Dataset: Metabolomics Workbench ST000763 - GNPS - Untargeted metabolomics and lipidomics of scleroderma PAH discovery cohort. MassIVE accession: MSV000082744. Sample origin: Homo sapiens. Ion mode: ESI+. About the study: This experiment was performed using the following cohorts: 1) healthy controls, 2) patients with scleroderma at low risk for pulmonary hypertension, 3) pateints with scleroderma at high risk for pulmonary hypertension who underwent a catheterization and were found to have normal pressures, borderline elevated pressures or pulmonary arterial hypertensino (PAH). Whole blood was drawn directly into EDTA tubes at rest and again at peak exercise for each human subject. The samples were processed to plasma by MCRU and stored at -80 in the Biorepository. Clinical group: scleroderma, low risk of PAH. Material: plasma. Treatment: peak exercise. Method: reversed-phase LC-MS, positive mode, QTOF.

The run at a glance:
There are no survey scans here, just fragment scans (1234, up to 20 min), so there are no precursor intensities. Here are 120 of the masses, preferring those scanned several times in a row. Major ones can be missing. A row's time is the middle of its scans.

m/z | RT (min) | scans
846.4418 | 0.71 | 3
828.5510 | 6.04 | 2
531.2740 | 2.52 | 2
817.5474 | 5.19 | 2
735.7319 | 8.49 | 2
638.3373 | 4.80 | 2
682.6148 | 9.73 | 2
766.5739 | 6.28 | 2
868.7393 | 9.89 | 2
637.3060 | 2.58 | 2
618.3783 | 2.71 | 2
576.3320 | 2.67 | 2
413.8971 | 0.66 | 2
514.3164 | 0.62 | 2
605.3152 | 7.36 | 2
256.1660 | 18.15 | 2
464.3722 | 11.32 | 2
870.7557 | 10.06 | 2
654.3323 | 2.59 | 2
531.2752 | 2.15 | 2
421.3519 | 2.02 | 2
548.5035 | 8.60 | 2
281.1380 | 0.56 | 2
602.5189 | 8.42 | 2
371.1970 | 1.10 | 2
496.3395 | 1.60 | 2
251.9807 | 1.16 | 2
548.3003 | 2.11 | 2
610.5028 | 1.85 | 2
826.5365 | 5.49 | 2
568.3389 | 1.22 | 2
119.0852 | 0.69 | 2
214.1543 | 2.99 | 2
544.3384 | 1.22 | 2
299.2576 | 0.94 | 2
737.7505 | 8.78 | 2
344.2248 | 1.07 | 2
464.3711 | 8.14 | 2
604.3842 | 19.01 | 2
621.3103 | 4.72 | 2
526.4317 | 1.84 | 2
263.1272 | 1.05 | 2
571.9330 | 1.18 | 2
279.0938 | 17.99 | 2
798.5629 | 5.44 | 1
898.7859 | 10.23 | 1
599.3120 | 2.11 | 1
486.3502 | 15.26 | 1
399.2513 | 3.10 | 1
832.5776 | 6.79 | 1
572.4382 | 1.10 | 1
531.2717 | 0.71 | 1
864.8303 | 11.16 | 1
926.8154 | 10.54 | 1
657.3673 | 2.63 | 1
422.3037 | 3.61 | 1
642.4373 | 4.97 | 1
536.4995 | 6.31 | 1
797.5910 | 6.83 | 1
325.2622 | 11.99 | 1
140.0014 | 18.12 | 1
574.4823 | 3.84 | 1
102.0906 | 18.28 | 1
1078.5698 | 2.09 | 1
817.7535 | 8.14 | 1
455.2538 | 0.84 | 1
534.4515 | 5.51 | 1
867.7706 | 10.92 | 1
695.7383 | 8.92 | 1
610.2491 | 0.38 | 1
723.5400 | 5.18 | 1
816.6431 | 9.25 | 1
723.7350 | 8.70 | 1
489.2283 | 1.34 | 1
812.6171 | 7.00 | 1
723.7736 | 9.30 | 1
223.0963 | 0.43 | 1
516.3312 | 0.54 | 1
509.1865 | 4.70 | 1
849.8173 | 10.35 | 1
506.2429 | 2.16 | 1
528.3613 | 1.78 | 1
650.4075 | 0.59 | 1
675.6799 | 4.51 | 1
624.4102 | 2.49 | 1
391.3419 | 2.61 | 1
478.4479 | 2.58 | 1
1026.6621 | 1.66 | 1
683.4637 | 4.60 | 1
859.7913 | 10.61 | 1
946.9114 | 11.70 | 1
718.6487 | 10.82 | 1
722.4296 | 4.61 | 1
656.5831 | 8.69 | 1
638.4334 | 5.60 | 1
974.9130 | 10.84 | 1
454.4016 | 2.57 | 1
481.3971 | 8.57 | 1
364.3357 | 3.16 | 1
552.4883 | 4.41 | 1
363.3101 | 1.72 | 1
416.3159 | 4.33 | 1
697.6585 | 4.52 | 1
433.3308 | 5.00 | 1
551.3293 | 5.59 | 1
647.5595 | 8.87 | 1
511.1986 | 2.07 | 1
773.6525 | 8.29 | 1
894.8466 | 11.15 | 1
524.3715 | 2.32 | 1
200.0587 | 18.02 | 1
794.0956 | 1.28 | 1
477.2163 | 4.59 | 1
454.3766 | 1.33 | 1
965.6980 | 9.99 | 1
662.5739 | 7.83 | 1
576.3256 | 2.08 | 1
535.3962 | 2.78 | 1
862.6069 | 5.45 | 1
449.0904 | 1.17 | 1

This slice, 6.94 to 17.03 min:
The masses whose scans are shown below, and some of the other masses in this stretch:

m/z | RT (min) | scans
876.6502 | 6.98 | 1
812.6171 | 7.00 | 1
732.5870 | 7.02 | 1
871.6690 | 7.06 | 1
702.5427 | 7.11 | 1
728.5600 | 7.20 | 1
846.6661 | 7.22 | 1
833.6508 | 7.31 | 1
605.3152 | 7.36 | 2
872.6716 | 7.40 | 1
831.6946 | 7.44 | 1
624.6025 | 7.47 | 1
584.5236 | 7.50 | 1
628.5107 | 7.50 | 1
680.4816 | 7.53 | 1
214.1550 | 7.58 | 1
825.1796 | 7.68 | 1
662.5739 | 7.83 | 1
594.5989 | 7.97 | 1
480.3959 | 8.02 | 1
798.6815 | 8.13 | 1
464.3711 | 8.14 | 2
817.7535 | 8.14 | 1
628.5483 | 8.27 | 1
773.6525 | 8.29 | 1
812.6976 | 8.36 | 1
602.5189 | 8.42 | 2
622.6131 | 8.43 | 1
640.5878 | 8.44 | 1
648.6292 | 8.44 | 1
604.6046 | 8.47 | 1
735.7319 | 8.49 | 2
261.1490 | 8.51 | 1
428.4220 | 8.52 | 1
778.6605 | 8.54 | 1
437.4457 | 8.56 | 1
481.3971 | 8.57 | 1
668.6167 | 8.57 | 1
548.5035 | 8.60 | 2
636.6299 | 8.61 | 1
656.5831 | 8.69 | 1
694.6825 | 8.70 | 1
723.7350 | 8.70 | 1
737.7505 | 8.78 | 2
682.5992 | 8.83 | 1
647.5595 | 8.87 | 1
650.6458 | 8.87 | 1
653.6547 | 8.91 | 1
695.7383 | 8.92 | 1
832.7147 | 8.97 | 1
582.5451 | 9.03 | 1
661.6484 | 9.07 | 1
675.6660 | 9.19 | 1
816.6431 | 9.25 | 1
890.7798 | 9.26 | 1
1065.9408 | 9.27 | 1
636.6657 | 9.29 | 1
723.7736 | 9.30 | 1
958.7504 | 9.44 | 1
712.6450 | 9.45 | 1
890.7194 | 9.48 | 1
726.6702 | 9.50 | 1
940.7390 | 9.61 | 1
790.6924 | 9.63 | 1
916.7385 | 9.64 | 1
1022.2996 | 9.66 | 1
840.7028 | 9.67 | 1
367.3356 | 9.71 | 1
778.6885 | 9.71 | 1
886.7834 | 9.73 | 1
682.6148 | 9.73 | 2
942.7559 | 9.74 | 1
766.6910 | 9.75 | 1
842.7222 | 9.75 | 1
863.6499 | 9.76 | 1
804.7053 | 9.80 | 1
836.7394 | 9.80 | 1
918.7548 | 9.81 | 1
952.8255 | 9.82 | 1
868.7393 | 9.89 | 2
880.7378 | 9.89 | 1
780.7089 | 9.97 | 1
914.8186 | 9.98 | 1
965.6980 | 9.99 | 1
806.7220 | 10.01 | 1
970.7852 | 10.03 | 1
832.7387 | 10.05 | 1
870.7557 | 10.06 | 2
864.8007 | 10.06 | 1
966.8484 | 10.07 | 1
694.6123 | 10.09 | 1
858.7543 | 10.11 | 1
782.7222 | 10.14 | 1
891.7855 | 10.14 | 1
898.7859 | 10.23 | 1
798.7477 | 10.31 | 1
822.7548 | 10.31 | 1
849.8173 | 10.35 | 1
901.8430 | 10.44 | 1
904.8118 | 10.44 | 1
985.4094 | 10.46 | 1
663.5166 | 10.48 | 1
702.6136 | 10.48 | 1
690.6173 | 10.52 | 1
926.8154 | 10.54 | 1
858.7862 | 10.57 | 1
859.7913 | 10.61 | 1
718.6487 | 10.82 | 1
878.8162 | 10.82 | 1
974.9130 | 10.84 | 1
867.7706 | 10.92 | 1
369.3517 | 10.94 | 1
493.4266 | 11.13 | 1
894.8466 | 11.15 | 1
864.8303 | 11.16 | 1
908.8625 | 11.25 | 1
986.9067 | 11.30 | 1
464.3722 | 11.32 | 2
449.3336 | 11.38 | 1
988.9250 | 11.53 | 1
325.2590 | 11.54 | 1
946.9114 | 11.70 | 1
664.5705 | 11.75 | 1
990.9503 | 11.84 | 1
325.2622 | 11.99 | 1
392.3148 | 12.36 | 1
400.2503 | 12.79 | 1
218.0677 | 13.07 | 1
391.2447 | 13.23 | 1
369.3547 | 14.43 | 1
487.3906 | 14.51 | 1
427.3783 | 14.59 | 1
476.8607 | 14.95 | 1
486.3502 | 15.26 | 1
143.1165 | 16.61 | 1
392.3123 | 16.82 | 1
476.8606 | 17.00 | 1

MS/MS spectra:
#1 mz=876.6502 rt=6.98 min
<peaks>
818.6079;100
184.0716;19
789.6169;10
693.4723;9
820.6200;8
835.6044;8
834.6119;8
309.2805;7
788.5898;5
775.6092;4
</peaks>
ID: Ion formula probably C51H91NO8P+. Another ion of the same compound would help confirm this.
Assigned peaks: 309.2805 = C20H37O2+; 789.6169 = C48H86O6P+; 818.6079 = C48H85NO7P+; 820.6200 = C48H87NO7P+

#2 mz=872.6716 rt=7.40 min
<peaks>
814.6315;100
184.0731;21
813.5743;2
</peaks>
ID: Ion formula probably C47H96NNaO9P+. Another ion of the same compound would help confirm this.

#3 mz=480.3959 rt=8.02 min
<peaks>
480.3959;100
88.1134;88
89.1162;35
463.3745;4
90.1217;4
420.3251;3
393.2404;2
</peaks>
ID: Ion formula probably C29H52NO4+. The selected precursor is its M+2 isotope peak.

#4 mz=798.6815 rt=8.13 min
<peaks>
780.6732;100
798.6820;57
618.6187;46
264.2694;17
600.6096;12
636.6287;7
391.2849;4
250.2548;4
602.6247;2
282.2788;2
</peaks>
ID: Likely formula C47H91NO8 ([M+H]+, ion C47H92NO8+).
Assigned peaks: 264.2694 = C18H34N+; 600.6096 = C41H78NO+; 618.6187 = C41H80NO2+; 636.6287 = C41H82NO3+; 780.6732 = C47H90NO7+; 798.6820 = precursor

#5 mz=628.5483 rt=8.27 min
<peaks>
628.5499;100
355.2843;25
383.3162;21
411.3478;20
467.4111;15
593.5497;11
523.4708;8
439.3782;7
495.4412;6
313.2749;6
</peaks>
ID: triacylglycerol; TG 34:0; C37H70O6; [M+NH4]+. Sum composition; the individual chains are not resolved.
Assigned peaks: 313.2749 = C19H37O3+; 355.2843 = C21H39O4+; 383.3162 = C23H43O4+; 411.3478 = C25H47O4+; 439.3782 = C27H51O4+; 467.4111 = C29H55O4+; 495.4412 = C31H59O4+; 523.4708 = C33H63O4+; 628.5499 = precursor

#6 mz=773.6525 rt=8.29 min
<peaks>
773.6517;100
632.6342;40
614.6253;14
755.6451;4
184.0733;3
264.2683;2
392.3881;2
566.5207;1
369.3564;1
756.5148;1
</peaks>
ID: The ion is C44H90N2O6P+.
Assigned peaks: 184.0733 = C5H15NO4P+; 264.2683 = C18H34N+; 392.3881 = C26H50NO+; 614.6253 = C42H80NO+; 632.6342 = C42H82NO2+; 755.6451 = C44H88N2O5P+; 773.6517 = precursor

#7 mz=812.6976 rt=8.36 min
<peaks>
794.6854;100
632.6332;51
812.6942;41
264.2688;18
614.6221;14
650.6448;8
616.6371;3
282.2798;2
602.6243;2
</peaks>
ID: Likely formula C48H93NO8 ([M+H]+, ion C48H94NO8+). Class: Sphingolipids.
Assigned peaks: 264.2688 = C18H34N+; 614.6221 = C42H80NO+; 632.6332 = C42H82NO2+; 650.6448 = C42H84NO3+; 794.6854 = C48H92NO7+; 812.6942 = precursor

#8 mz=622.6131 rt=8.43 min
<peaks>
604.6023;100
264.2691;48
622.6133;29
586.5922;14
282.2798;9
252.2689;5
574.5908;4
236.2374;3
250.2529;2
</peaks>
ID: The fragments point to ceramide: Cer 18:1;O2/22:0, C40H79NO3, [M+H]+.
Assigned peaks: 252.2689 = C17H34N+; 264.2691 = C18H34N+; 282.2798 = C18H36NO+; 574.5908 = C39H76NO+; 586.5922 = C40H76NO+; 604.6023 = C40H78NO2+; 622.6133 = precursor

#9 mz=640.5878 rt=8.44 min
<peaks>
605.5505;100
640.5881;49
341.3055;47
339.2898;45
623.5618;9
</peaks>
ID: Likely formula C39H74O5 ([M+NH4]+, ion C39H78NO5+).
Assigned peaks: 339.2898 = C21H39O3+; 341.3055 = C21H41O3+; 605.5505 = C39H73O4+; 623.5618 = C39H75O5+; 640.5881 = precursor

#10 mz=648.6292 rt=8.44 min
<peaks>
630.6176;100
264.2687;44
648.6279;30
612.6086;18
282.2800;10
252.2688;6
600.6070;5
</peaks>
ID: ceramide; Cer 18:1;O2/24:1; C42H81NO3; [M+H]+.
Assigned peaks: 252.2688 = C17H34N+; 264.2687 = C18H34N+; 282.2800 = C18H36NO+; 600.6070 = C41H78NO+; 612.6086 = C42H78NO+; 630.6176 = C42H80NO2+; 648.6279 = precursor

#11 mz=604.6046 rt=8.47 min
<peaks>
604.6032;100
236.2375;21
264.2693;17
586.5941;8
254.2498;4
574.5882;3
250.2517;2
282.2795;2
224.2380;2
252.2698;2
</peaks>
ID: Elutes with scan 8, and together they fit one molecule, C40H79NO3, as [M+H]+ there and [M+H-H2O]+ here. So this ion is probably C40H78NO2+.
Assigned peaks: 224.2380 = C15H30N+; 236.2375 = C16H30N+; 252.2698 = C17H34N+; 264.2693 = C18H34N+; 282.2795 = C18H36NO+; 586.5941 = C40H76NO+; 604.6032 = precursor

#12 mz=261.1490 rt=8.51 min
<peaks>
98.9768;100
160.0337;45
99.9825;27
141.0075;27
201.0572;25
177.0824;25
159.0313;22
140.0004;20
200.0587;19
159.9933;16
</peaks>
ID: No annotation.

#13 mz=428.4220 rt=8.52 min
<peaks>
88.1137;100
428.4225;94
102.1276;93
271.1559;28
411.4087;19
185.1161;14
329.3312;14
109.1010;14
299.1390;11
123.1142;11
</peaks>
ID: Fragments with one fitting formula: 109.1010 C8H13+, 102.1276 C6H16N+.

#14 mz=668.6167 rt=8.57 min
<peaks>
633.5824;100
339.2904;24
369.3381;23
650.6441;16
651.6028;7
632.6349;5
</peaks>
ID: [M+NH4]+ of DG 18:1_20:0, C41H78O5 (rule-based lipid annotation).
Assigned peaks: 339.2904 = C21H39O3+; 369.3381 = C23H45O3+; 633.5824 = C41H77O4+

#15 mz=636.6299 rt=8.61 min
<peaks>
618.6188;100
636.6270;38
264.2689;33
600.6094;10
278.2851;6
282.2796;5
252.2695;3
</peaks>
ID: ceramide; Cer 18:1;O2/23:0; C41H81NO3; [M+H]+. Double-bond positions are not determined.
Assigned peaks: 264.2689 = C18H34N+; 278.2851 = C19H36N+; 282.2796 = C18H36NO+; 600.6094 = C41H78NO+; 618.6188 = C41H80NO2+; 636.6270 = precursor

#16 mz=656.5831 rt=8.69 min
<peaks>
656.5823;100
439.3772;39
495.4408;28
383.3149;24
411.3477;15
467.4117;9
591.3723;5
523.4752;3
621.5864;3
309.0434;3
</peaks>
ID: triacylglycerol; TG 36:0; C39H74O6; [M+NH4]+.
Assigned peaks: 383.3149 = C23H43O4+; 411.3477 = C25H47O4+; 439.3772 = C27H51O4+; 467.4117 = C29H55O4+; 495.4408 = C31H59O4+; 656.5823 = precursor

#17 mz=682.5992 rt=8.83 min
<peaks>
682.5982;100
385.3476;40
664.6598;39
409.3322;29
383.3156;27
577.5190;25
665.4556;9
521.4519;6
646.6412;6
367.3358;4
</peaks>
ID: [M+NH4]+ of TG 38:1, C41H76O6 (rule-based lipid annotation).
Assigned peaks: 367.3358 = C27H43+; 383.3156 = C23H43O4+; 409.3322 = C25H45O4+; 577.5190 = C37H69O4+; 682.5982 = precursor

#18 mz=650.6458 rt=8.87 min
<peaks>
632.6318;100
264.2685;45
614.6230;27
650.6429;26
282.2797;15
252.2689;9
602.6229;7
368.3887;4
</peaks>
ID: The fragments point to ceramide: Cer 18:1;O2/24:0, C42H83NO3, [M+H]+. Double-bond positions are not determined.
Assigned peaks: 252.2689 = C17H34N+; 264.2685 = C18H34N+; 282.2797 = C18H36NO+; 602.6229 = C41H80NO+; 614.6230 = C42H80NO+; 632.6318 = C42H82NO2+; 650.6429 = precursor

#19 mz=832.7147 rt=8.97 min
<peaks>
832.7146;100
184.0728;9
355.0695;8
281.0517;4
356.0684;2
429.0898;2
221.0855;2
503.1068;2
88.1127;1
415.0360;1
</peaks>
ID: Level 3: PC O-40:0 | C48H98NO7P | [M+H]+. Sum composition; the individual chains are not resolved.
Assigned peaks: 88.1127 = C5H14N+; 184.0728 = C5H15NO4P+; 832.7146 = precursor

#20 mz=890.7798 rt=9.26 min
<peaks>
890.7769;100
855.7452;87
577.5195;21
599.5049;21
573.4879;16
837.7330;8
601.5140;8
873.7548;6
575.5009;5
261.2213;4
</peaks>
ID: Likely formula C55H100O7 ([M+NH4]+, ion C55H104NO7+). Class: Glycerolipids.
Assigned peaks: 261.2213 = C18H29O+; 573.4879 = C37H65O4+; 577.5195 = C37H69O4+; 837.7330 = C55H97O5+; 855.7452 = C55H99O6+; 873.7548 = C55H101O7+; 890.7769 = precursor

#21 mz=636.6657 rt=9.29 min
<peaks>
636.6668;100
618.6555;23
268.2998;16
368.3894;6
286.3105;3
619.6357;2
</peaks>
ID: The ion is C42H86NO2+.
Assigned peaks: 268.2998 = C18H38N+; 286.3105 = C18H40NO+; 368.3894 = C24H50NO+; 618.6555 = C42H84NO+; 636.6668 = precursor

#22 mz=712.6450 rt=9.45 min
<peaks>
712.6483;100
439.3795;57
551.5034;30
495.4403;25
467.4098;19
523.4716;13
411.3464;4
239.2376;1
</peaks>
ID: Lipid: TG 40:0 (C43H82O6, [M+NH4]+). Sum composition; the individual chains are not resolved.
Assigned peaks: 411.3464 = C25H47O4+; 439.3795 = C27H51O4+; 467.4098 = C29H55O4+; 495.4403 = C31H59O4+; 523.4716 = C33H63O4+; 551.5034 = C35H67O4+; 712.6483 = precursor

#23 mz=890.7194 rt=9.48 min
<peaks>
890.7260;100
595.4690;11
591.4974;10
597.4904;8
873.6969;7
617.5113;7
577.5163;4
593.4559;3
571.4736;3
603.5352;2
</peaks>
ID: Level 3: TG 54:9 | C57H92O6 | [M+NH4]+. Sum composition; the individual chains are not resolved.
Assigned peaks: 571.4736 = C37H63O4+; 591.4974 = C37H67O5+; 593.4559 = C39H61O4+; 597.4904 = C39H65O4+; 603.5352 = C39H71O4+; 873.6969 = C57H93O6+; 890.7260 = precursor

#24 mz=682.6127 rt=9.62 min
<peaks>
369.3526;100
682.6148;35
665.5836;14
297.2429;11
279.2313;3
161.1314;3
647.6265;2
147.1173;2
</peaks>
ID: Lipid CE 18:2;O (C45H76O3, [M+NH4]+); chains and positions are not fixed.
Assigned peaks: 297.2429 = C18H33O3+; 369.3526 = C27H45+; 682.6148 = precursor

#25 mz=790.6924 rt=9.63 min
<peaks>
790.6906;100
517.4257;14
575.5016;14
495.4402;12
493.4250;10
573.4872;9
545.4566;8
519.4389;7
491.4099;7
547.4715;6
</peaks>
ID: [M+NH4]+ of TG 46:3, C49H88O6 (rule-based lipid annotation). Only the total of carbons and double bonds is known.
Assigned peaks: 491.4099 = C31H55O4+; 493.4250 = C31H57O4+; 495.4402 = C31H59O4+; 517.4257 = C33H57O4+; 519.4389 = C33H59O4+; 545.4566 = C35H61O4+; 547.4715 = C35H63O4+; 573.4872 = C37H65O4+; 575.5016 = C37H67O4+; 790.6906 = precursor

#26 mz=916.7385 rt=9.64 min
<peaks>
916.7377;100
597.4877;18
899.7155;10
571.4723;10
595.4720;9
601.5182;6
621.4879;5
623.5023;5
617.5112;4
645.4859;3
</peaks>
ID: Lipid: TG 56:10 (C59H94O6, [M+NH4]+).
Assigned peaks: 571.4723 = C37H63O4+; 595.4720 = C39H63O4+; 597.4877 = C39H65O4+; 601.5182 = C39H69O4+; 621.4879 = C41H65O4+; 623.5023 = C41H67O4+; 645.4859 = C43H65O4+; 899.7155 = C59H95O6+; 916.7377 = precursor

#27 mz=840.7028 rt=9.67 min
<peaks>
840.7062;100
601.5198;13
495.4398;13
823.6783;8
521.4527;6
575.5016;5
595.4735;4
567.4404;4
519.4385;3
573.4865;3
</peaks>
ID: [M+NH4]+ of TG 50:6, C53H90O6 (rule-based lipid annotation).
Assigned peaks: 495.4398 = C31H59O4+; 567.4404 = C37H59O4+; 573.4865 = C37H65O4+; 575.5016 = C37H67O4+; 595.4735 = C39H63O4+; 601.5198 = C39H69O4+; 823.6783 = C53H91O6+; 840.7062 = precursor

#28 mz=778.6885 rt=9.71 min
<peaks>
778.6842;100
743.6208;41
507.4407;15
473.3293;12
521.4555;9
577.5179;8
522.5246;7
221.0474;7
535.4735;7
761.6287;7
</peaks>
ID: triacylglycerol; TG 45:2; C48H88O6; [M+NH4]+. Sum composition; the individual chains are not resolved.
Assigned peaks: 507.4407 = C32H59O4+; 521.4555 = C33H61O4+; 522.5246 = C34H68NO2+; 535.4735 = C34H63O4+; 577.5179 = C37H69O4+; 778.6842 = precursor

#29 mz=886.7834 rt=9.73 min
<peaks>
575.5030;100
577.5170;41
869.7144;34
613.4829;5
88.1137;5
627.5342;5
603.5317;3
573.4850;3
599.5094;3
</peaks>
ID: triacylglycerol; TG 53:4; C56H100O6; [M+NH4]+. Sum composition; the individual chains are not resolved.
Assigned peaks: 575.5030 = C37H67O4+; 577.5170 = C37H69O4+; 627.5342 = C41H71O4+

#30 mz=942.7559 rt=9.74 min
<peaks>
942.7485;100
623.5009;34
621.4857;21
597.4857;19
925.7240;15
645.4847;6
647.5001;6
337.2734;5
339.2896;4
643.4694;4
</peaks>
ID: Level 3: TG 58:11 | C61H96O6 | [M+NH4]+.
Assigned peaks: 337.2734 = C21H37O3+; 339.2896 = C21H39O3+; 597.4857 = C39H65O4+; 621.4857 = C41H65O4+; 942.7485 = precursor

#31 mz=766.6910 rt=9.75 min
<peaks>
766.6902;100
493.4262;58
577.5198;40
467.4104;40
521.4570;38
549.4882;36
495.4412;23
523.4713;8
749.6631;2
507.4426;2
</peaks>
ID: Level 3: TG 44:1 | C47H88O6 | [M+NH4]+. Sum composition; the individual chains are not resolved.
Assigned peaks: 467.4104 = C29H55O4+; 493.4262 = C31H57O4+; 495.4412 = C31H59O4+; 521.4570 = C33H61O4+; 523.4713 = C33H63O4+; 549.4882 = C35H65O4+; 577.5198 = C37H69O4+; 766.6902 = precursor

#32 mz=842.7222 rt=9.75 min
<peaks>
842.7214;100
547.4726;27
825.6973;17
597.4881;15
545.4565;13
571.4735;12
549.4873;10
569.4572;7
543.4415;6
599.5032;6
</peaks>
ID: Level 3: TG 50:5 | C53H92O6 | [M+NH4]+.
Assigned peaks: 543.4415 = C35H59O4+; 545.4565 = C35H61O4+; 547.4726 = C35H63O4+; 549.4873 = C35H65O4+; 569.4572 = C37H61O4+; 571.4735 = C37H63O4+; 597.4881 = C39H65O4+; 599.5032 = C39H67O4+; 825.6973 = C53H93O6+; 842.7214 = precursor

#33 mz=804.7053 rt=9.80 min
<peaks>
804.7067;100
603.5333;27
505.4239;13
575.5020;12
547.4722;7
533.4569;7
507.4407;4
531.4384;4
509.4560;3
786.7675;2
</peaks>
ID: [M+NH4]+ of TG 47:3, C50H90O6 (rule-based lipid annotation).
Assigned peaks: 505.4239 = C32H57O4+; 507.4407 = C32H59O4+; 509.4560 = C32H61O4+; 533.4569 = C34H61O4+; 547.4722 = C35H63O4+; 575.5020 = C37H67O4+; 603.5333 = C39H71O4+; 804.7067 = precursor

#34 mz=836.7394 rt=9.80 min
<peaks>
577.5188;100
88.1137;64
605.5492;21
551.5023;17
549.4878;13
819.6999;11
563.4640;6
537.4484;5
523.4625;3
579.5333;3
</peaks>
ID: Ion formula probably C51H98NO7+.
Assigned peaks: 549.4878 = C35H65O4+; 551.5023 = C35H67O4+; 577.5188 = C37H69O4+; 605.5492 = C39H73O4+

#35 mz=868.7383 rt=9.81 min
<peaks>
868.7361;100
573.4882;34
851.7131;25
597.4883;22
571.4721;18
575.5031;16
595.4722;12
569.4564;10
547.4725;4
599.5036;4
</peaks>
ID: Lipid: TG 52:6 (C55H94O6, [M+NH4]+). Only the total of carbons and double bonds is known.
Assigned peaks: 547.4725 = C35H63O4+; 569.4564 = C37H61O4+; 571.4721 = C37H63O4+; 573.4882 = C37H65O4+; 575.5031 = C37H67O4+; 595.4722 = C39H63O4+; 597.4883 = C39H65O4+; 599.5036 = C39H67O4+; 851.7131 = C55H95O6+; 868.7361 = precursor

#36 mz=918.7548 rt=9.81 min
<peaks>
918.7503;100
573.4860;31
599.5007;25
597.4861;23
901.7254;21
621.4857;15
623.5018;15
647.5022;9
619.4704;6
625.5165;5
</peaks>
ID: [M+NH4]+ of TG 56:9, C59H96O6 (rule-based lipid annotation).
Assigned peaks: 573.4860 = C37H65O4+; 597.4861 = C39H65O4+; 619.4704 = C41H63O4+; 621.4857 = C41H65O4+; 623.5018 = C41H67O4+; 647.5022 = C43H67O4+; 901.7254 = C59H97O6+; 918.7503 = precursor

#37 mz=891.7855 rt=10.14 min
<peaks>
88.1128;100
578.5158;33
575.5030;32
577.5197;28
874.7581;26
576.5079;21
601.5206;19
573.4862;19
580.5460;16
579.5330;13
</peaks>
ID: Neutral losses: NH3 to 874.7581. Fragments with one fitting formula: 88.1128 C5H14N+.

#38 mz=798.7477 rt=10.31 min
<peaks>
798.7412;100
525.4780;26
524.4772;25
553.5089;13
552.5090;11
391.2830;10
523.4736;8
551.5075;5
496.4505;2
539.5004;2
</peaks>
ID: Ion formula probably C49H98NO6+. The selected precursor is its M+2 isotope peak.

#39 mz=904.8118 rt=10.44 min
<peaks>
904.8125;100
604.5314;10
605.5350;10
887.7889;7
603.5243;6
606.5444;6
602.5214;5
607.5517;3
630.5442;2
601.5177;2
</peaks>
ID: Neutral losses: NH3 to 887.7889. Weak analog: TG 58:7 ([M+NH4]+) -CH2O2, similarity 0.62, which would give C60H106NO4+.

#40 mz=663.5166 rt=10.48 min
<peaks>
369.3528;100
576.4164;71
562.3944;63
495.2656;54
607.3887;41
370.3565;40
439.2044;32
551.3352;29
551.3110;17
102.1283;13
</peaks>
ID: Fragments with one fitting formula: 102.1283 C6H16N+.

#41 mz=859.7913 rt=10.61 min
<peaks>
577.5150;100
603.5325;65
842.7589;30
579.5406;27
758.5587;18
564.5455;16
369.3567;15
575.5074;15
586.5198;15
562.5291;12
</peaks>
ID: Ion formula probably C55H104NO5+. The selected precursor is its M+1 isotope peak.

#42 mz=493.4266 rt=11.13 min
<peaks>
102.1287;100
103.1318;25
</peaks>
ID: Ion formula probably C31H57O4+. May be an in-source fragment. Some main peaks are unassigned, so the spectrum may be mixed.

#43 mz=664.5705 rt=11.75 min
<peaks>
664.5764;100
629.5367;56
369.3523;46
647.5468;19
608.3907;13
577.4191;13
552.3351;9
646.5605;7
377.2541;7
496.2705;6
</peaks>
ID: Neutral losses: NH3 to 647.5468, H2O to 646.5605, H2O + NH3 to 629.5367. Tentative formulas, best first: C41H78NO3S+ 0.48.

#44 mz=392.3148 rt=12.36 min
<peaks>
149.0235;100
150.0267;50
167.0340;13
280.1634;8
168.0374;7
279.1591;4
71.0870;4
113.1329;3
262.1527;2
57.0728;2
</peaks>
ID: Ion formula probably C24H42NO3+. The call may need more than this one scan.
Assigned peaks: 149.0235 = C8H5O3+

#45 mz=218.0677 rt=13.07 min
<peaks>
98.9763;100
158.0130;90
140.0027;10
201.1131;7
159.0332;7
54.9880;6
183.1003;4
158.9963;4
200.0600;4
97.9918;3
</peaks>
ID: Likely calcium adduct ion: CaC5H17NO4Na+.

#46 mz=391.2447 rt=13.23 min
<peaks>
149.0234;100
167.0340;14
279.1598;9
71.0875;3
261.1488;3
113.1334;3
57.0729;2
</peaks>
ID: Tentative formulas, best first: C21H36NaO5+ 0.09.

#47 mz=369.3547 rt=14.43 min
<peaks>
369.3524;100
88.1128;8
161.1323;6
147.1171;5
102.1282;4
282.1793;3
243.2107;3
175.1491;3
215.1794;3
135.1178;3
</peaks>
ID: Fragments with one fitting formula: 161.1323 C12H17+, 147.1171 C11H15+, 135.1178 C10H15+, 102.1282 C6H16N+, 88.1128 C5H14N+.

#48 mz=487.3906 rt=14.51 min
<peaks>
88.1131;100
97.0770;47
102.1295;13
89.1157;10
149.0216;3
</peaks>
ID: Fragments with one fitting formula: 97.0770 C5H9N2+, 88.1131 C5H14N+. Tentative formulas, best first: C30H51N2O3+ 0.17.

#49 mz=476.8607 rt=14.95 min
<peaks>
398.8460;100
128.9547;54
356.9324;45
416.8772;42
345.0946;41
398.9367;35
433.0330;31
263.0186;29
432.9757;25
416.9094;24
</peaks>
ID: Likely inorganic or metal-containing ion.

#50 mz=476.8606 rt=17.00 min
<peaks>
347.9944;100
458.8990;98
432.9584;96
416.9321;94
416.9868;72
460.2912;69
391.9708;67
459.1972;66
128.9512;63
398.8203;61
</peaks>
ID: Likely inorganic or metal-containing ion.

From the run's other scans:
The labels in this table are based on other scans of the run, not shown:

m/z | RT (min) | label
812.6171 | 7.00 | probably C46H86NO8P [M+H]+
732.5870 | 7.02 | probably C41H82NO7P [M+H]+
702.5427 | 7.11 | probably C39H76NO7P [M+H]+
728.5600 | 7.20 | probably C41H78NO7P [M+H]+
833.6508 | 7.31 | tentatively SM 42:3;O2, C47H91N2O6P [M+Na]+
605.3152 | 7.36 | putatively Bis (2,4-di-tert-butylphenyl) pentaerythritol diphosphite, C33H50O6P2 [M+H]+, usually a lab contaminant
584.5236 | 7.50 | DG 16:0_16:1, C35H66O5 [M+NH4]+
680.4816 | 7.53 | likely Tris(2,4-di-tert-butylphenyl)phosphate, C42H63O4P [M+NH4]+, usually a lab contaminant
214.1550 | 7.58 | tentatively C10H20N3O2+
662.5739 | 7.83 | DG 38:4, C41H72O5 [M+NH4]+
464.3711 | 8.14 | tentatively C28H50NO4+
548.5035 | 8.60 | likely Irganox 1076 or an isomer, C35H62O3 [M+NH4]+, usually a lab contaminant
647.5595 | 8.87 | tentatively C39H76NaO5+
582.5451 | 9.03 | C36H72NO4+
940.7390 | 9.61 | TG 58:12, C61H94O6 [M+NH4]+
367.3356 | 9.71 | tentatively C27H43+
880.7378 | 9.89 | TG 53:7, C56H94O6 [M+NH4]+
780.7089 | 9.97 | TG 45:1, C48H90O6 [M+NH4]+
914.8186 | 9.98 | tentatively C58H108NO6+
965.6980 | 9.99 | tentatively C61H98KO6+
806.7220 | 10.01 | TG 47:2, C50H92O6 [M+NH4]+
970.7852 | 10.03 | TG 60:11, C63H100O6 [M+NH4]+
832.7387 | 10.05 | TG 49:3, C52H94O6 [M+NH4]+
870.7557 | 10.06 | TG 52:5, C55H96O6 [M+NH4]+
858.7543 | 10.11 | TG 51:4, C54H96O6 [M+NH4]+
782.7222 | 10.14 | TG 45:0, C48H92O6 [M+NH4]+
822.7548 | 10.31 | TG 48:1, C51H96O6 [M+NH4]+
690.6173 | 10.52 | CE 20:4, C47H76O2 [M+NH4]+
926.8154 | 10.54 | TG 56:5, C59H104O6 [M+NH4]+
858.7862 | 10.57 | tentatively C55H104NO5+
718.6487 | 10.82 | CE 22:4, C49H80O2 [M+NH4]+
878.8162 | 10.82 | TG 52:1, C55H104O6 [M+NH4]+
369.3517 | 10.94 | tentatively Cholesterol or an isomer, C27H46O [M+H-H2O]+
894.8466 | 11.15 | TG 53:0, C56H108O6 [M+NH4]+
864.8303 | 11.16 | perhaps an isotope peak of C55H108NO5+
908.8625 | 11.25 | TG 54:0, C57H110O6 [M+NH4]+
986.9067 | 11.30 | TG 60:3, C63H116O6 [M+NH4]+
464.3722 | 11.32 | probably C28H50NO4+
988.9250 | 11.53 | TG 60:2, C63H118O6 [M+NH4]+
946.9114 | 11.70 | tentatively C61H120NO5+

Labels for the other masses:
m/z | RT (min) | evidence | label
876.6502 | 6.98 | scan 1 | tentatively C51H91NO8P+
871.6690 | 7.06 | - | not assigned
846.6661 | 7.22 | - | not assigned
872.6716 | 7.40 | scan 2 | tentatively C47H96NNaO9P+
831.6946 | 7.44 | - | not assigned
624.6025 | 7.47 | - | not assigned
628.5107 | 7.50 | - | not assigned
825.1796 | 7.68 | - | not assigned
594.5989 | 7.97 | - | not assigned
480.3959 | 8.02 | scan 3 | perhaps an isotope peak of C29H52NO4+
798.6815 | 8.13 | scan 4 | probably C47H91NO8 [M+H]+
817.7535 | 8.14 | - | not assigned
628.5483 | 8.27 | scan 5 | TG 34:0, C37H70O6 [M+NH4]+
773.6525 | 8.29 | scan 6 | C44H90N2O6P+
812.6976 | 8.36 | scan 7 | probably C48H93NO8 [M+H]+
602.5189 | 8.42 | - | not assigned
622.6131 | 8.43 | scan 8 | Cer 18:1;O2/22:0, C40H79NO3 [M+H]+
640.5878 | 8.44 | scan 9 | probably C39H74O5 [M+NH4]+
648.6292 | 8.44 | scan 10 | Cer 18:1;O2/24:1, C42H81NO3 [M+H]+
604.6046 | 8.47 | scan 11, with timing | probably [M+H-H2O]+ of the molecule that gives 622.6131 (Cer 18:1;O2/22:0)
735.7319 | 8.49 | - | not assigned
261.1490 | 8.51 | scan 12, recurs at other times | not assigned (perhaps background, or a peak's tail)
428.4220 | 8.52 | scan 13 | not assigned
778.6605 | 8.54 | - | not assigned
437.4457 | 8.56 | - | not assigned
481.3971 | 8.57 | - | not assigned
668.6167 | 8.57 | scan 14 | DG 18:1_20:0, C41H78O5 [M+NH4]+
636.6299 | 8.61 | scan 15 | Cer 18:1;O2/23:0, C41H81NO3 [M+H]+
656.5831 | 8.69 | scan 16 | TG 36:0, C39H74O6 [M+NH4]+
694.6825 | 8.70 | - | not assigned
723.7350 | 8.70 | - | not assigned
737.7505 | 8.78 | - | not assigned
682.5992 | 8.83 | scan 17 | TG 38:1, C41H76O6 [M+NH4]+
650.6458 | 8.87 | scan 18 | Cer 18:1;O2/24:0, C42H83NO3 [M+H]+
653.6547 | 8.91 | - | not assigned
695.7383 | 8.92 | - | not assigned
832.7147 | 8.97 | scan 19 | PC O-40:0, C48H98NO7P [M+H]+
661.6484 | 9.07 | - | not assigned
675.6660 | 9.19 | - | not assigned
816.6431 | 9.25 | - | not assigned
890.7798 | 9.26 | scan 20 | probably C55H100O7 [M+NH4]+
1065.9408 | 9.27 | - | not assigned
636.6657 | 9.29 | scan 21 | C42H86NO2+
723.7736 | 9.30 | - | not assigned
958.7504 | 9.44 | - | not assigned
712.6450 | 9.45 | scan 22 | TG 40:0, C43H82O6 [M+NH4]+
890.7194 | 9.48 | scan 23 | TG 54:9, C57H92O6 [M+NH4]+
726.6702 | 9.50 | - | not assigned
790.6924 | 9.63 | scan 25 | TG 46:3, C49H88O6 [M+NH4]+
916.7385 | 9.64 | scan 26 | TG 56:10, C59H94O6 [M+NH4]+
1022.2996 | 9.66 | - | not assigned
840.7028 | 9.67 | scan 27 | TG 50:6, C53H90O6 [M+NH4]+
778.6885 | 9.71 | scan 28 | TG 45:2, C48H88O6 [M+NH4]+
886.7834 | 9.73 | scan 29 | TG 53:4, C56H100O6 [M+NH4]+
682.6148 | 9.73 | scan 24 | CE 18:2;O, C45H76O3 [M+NH4]+
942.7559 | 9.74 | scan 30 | TG 58:11, C61H96O6 [M+NH4]+
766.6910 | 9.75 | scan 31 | TG 44:1, C47H88O6 [M+NH4]+
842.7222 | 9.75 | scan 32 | TG 50:5, C53H92O6 [M+NH4]+
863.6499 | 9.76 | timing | probably [M+K]+ of the molecule that gives 842.7222 (TG 50:5)
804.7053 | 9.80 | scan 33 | TG 47:3, C50H90O6 [M+NH4]+
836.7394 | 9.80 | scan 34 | tentatively C51H98NO7+
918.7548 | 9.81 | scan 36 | TG 56:9, C59H96O6 [M+NH4]+
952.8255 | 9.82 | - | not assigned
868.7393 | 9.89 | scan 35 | TG 52:6, C55H94O6 [M+NH4]+
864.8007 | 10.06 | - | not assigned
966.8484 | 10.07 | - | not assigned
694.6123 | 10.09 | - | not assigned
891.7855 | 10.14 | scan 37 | not assigned
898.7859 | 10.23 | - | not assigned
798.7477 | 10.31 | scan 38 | perhaps an isotope peak of C49H98NO6+
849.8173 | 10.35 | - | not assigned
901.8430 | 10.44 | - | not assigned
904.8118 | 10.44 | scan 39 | not assigned
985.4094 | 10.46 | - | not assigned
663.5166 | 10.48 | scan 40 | not assigned
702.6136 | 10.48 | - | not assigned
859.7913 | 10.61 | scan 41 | perhaps an isotope peak of C55H104NO5+
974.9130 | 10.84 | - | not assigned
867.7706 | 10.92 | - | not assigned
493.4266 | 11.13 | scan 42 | tentatively C31H57O4+ (the spectrum may be mixed)
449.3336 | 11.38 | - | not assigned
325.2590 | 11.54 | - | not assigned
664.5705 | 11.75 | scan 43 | not assigned
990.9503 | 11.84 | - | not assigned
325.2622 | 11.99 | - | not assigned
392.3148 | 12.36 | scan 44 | tentatively C24H42NO3+
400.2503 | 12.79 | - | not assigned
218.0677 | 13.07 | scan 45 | probably a calcium adduct ion
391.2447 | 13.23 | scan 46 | not assigned
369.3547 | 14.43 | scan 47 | not assigned
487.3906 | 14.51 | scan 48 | not assigned
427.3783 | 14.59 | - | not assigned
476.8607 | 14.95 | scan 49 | probably an inorganic or metal-containing ion
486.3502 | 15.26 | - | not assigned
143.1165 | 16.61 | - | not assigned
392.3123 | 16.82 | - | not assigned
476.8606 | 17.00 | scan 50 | probably an inorganic or metal-containing ion

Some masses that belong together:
- At 8.43 min, 2 masses probably come from one molecule, Cer 18:1;O2/22:0 (C40H79NO3): 622.6131 [M+H]+ and 604.6046 [M+H-H2O]+.
- At 9.75 min, 2 masses probably come from one molecule, TG 50:5 (C53H92O6): 842.7222 [M+NH4]+ and 863.6499 [M+K]+.